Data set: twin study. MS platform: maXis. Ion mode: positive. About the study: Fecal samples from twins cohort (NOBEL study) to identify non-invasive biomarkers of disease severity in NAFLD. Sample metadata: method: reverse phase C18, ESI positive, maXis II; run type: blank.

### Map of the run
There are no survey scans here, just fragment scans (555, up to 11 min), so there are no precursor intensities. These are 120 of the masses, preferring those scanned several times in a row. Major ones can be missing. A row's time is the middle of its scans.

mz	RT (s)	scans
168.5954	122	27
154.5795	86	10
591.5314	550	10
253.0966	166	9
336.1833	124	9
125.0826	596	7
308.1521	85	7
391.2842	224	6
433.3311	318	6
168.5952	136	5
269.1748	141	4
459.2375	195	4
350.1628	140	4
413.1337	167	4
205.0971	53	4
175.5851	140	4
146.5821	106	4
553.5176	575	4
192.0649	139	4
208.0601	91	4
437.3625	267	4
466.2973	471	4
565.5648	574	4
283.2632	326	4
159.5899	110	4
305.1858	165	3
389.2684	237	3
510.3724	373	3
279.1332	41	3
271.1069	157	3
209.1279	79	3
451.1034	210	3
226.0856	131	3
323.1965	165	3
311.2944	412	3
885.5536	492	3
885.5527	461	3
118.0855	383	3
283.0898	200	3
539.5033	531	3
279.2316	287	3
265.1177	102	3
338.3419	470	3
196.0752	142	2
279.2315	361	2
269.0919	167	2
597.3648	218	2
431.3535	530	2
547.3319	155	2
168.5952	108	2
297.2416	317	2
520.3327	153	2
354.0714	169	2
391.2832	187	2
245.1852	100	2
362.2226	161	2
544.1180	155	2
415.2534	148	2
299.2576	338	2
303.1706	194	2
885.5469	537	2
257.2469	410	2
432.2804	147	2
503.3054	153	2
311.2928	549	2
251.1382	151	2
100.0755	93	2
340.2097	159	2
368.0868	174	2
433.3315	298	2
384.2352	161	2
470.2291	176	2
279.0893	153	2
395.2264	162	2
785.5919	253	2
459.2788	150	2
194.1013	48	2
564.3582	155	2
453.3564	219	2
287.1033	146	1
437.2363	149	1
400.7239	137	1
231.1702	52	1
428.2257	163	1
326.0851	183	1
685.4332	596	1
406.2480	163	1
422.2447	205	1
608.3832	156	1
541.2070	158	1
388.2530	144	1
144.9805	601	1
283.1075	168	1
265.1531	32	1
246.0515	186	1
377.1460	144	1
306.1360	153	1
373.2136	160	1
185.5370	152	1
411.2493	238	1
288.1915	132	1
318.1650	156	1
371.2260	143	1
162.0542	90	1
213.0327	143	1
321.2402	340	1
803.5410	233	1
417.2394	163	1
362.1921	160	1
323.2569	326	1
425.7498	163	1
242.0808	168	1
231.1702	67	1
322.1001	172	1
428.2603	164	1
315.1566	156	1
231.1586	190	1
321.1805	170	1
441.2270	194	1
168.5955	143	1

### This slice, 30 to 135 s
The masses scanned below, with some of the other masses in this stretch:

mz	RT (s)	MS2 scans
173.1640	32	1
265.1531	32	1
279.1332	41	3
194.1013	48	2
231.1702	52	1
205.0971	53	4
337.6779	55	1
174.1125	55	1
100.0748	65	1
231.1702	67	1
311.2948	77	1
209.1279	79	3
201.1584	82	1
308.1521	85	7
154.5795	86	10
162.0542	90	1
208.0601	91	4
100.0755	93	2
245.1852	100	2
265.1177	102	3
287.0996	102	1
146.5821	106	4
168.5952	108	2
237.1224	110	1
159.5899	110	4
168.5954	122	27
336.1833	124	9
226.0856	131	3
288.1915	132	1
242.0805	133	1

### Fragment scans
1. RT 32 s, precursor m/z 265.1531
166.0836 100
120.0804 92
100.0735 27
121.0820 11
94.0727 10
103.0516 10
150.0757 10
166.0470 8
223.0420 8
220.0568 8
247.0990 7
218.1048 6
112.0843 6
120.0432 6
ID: Best ion formula, uncertain: C14H21N2O3+. This scan alone may not settle the call. Some main peaks are unassigned, so the spectrum may be mixed.

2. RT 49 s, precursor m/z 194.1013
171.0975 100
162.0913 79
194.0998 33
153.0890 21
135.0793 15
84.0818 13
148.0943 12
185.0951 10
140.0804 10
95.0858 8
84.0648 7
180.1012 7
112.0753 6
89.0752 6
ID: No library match. No formula scored well. Losses from the precursor: CH2O2 to 148.0943. Small ions: 95.0858 C7H11+.

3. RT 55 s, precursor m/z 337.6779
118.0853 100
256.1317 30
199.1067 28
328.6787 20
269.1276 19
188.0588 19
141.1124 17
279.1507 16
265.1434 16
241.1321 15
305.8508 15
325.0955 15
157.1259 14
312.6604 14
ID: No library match. No formula scored well. Small ions: 118.0853 C5H12NO2+.

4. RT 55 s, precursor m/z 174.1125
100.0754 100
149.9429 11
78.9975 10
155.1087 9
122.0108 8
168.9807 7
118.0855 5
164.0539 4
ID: Ion C8H16NO3+, likely [M+H]+ of C8H15NO3; structure open. Confidence 0.95.
Candidates for C8H15NO3 [M+H]+, with the chance of each: methyl 3-morpholin-4-ylpropanoate, COC(=O)CCN1CCOCC1 0.12; not listed 0.88

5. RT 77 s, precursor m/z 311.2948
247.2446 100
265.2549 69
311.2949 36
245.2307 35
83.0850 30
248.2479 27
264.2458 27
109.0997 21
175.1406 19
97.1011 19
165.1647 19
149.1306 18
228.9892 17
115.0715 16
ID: The ion is C20H39O2+. Some main peaks are unassigned, so the spectrum may be mixed.

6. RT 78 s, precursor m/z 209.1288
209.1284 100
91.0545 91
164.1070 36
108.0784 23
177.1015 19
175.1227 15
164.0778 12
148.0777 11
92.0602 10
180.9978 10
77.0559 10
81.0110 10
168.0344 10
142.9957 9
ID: Best ion formula, uncertain: C11H17N2O2+. This scan alone may not settle the call. Confidence 0.61.

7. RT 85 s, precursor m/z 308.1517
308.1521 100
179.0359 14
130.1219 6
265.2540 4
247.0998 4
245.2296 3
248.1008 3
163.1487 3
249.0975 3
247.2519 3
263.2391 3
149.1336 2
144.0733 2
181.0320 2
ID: [M+H]+ of C16H22ClN3O; best candidate, uncertain: Cletoquine, CC(CCCNCCO)Nc1ccnc2cc(Cl)ccc12.

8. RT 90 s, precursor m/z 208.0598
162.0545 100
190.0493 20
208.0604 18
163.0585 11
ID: Ion C10H10NO4+, likely [M+H]+ of C10H9NO4; structure open. Confidence 0.98.
Candidates for C10H9NO4 [M+H]+, with the chance of each: 2-(6-hydroxy-2-oxo-1,3-dihydroindol-3-yl)acetic acid, O=C(O)CC1C(=O)Nc2cc(O)ccc21 0.08; 2-(7-hydroxy-2-oxo-1,3-dihydroindol-3-yl)acetic acid, O=C(O)CC1C(=O)Nc2c(O)cccc21 0.07; 2-(5-hydroxy-2-oxo-1,3-dihydroindol-3-yl)acetic acid, O=C(O)CC1C(=O)Nc2ccc(O)cc21 (in silico) 0.05; not listed 0.80

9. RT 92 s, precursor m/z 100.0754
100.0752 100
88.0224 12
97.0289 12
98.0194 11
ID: The ion is C5H10NO+. This scan alone may not settle the call.

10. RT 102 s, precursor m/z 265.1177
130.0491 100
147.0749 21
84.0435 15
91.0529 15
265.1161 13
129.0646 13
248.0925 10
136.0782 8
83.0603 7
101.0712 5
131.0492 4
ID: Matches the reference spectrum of Phenylacetylglutamine. Formula C13H16N2O4, ion [M+H]+, structure NC(=O)CCC(NC(=O)Cc1ccccc1)C(=O)O. Class: Organic acids and derivatives / Carboxylic acids and derivatives.

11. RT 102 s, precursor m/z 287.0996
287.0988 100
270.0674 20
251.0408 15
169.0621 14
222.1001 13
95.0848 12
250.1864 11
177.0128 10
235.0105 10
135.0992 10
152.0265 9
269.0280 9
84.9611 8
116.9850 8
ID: Comes out with scan 10, and the two masses fit one molecule, C13H16N2O4, as [M+H]+ there and [M+Na]+ here. The ion is then C13H16N2NaO4+.

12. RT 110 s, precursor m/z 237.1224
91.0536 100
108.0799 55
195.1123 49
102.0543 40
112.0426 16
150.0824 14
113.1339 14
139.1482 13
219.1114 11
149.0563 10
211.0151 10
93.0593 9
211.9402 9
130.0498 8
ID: [M+H]+ of C12H16N2O3; best candidate, uncertain: O-Desmethyl-lacosamide, CC(=O)NC(CO)C(=O)NCc1ccccc1. Confidence 0.64. Likely class: Carboxylic acids and derivatives.
Candidates for C12H16N2O3 [M+H]+, with the chance of each: O-Desmethyl-lacosamide, CC(=O)NC(CO)C(=O)NCc1ccccc1 0.64; not listed 0.36

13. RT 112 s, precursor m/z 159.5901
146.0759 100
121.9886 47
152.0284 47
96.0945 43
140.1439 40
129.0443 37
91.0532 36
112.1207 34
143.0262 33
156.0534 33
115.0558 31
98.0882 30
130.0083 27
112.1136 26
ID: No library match. No formula scored well.

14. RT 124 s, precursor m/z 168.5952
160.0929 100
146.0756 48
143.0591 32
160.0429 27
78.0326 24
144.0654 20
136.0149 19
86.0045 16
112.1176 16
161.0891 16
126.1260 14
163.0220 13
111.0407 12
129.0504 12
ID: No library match. No formula scored well.

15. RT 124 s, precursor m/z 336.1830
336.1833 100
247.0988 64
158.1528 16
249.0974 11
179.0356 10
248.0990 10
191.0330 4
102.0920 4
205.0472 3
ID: [M+H]+ of C18H26ClN3O; best candidate, uncertain: Hydroxychloroquine, CCN(CCO)CCCC(C)Nc1ccnc2cc(Cl)ccc12. This scan alone may not settle the call. Confidence 0.52.
Candidates for C18H26ClN3O [M+H]+, with the chance of each: Hydroxychloroquine, CCN(CCO)CCCC(C)Nc1ccnc2cc(Cl)ccc12 0.52; not listed 0.48

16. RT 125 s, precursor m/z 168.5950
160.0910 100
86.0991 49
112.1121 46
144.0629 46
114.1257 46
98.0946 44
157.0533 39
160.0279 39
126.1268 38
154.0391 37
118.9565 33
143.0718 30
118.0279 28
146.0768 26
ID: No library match. No formula scored well.

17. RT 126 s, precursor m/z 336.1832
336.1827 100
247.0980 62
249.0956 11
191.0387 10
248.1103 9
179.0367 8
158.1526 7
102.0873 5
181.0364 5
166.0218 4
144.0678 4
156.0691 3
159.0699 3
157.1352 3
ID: [M+H]+ of C18H26ClN3O; best candidate, uncertain: Hydroxychloroquine, CCN(CCO)CCCC(C)Nc1ccnc2cc(Cl)ccc12. Confidence 0.56.
Candidates for C18H26ClN3O [M+H]+, with the chance of each: Hydroxychloroquine, CCN(CCO)CCCC(C)Nc1ccnc2cc(Cl)ccc12 0.56; CCN(CCO)CCCC(C)Nc1ccnc2ccc(Cl)cc12 0.10; not listed 0.34

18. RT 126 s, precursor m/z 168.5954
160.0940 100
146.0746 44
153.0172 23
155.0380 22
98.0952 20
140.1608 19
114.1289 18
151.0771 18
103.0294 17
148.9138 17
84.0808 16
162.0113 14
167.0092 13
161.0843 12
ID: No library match. No formula scored well.

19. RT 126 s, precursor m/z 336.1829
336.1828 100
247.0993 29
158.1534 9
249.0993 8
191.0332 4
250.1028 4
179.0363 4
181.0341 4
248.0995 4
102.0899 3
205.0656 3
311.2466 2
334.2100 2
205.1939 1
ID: [M+H]+ of C18H26ClN3O; best candidate, uncertain: Hydroxychloroquine, CCN(CCO)CCCC(C)Nc1ccnc2cc(Cl)ccc12. Confidence 0.52. Likely class: Quinolines and derivatives. This scan alone may not settle the call.
Candidates for C18H26ClN3O [M+H]+, with the chance of each: Hydroxychloroquine, CCN(CCO)CCCC(C)Nc1ccnc2cc(Cl)ccc12 0.52; not listed 0.48

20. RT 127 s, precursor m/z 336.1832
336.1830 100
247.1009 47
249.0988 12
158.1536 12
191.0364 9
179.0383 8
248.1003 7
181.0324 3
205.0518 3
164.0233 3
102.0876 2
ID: The ion is C18H27ClN3O+. This scan alone may not settle the call.

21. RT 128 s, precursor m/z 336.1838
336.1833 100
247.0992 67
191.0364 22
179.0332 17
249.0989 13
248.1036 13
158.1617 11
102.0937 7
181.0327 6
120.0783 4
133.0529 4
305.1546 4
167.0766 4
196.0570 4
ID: [M+H]+ of C18H26ClN3O; best candidate, uncertain: Hydroxychloroquine, CCN(CCO)CCCC(C)Nc1ccnc2cc(Cl)ccc12. Confidence 0.56. Likely class: Quinolines and derivatives.
Candidates for C18H26ClN3O [M+H]+, with the chance of each: Hydroxychloroquine, CCN(CCO)CCCC(C)Nc1ccnc2cc(Cl)ccc12 0.56; not listed 0.44

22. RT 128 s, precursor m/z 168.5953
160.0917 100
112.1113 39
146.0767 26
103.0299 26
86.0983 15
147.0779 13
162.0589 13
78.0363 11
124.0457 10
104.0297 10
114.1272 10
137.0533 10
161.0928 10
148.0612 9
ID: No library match. No formula scored well.

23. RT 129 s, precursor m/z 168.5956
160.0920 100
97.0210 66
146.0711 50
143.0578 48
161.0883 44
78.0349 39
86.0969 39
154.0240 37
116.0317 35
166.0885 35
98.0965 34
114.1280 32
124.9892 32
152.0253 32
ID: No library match. No formula scored well.

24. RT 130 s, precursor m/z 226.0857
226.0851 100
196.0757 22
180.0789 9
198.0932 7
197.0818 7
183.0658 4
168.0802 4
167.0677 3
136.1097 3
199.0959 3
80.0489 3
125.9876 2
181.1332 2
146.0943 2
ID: Ion C14H12NO2+, likely [M+H]+ of C14H11NO2; structure open.

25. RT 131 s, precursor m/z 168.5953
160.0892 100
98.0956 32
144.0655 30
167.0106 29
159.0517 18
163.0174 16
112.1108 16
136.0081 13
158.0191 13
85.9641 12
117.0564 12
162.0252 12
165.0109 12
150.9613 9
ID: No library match. No formula scored well.

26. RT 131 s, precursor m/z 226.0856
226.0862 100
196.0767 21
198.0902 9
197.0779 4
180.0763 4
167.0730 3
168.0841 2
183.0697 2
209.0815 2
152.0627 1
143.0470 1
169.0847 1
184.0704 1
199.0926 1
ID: The ion is C14H12NO2+. This scan alone may not settle the call.

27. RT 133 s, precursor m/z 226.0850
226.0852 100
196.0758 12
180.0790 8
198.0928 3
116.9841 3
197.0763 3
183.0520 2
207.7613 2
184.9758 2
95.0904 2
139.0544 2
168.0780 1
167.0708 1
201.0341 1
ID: Best ion formula, uncertain: C14H12NO2+.

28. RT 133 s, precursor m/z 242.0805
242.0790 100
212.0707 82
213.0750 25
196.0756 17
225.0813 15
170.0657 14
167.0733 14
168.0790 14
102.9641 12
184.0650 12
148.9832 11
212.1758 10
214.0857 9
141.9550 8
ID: Ion C14H12NO3+, likely [M+H]+ of C14H11NO3; structure open. Confidence 0.79.

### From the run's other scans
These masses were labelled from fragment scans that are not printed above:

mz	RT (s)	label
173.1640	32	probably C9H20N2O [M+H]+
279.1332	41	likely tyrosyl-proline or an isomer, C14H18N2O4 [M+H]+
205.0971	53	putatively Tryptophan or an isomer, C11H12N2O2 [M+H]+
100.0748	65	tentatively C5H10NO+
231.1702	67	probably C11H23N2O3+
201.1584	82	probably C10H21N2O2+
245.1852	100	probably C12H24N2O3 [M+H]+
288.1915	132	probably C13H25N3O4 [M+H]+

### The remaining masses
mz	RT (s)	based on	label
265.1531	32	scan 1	tentatively C14H21N2O3+ (the spectrum may be mixed)
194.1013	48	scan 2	no label
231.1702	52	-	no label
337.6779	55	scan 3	no label
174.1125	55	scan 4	probably C8H15NO3 [M+H]+
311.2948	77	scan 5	probably C20H39O2+ (the spectrum may be mixed)
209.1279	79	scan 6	tentatively C11H17N2O2+
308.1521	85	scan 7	tentatively Cletoquine, C16H22ClN3O [M+H]+
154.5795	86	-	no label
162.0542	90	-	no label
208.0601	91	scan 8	probably C10H9NO4 [M+H]+
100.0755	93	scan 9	probably C5H10NO+
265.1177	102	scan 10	putatively Phenylacetylglutamine, C13H16N2O4 [M+H]+
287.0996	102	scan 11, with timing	probably [M+Na]+ of the molecule that gives 265.1177 (putatively Phenylacetylglutamine)
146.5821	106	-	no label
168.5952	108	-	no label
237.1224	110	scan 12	tentatively O-Desmethyl-lacosamide, C12H16N2O3 [M+H]+
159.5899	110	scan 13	no label
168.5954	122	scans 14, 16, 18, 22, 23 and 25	no label
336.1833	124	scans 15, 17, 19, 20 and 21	tentatively Hydroxychloroquine, C18H26ClN3O [M+H]+
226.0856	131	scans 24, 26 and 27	probably C14H11NO2 [M+H]+
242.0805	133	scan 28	probably C14H11NO3 [M+H]+

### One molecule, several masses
- At 102 s, 2 masses probably come from one molecule, putatively Phenylacetylglutamine (C13H16N2O4): 265.1177 [M+H]+ and 287.0996 [M+Na]+.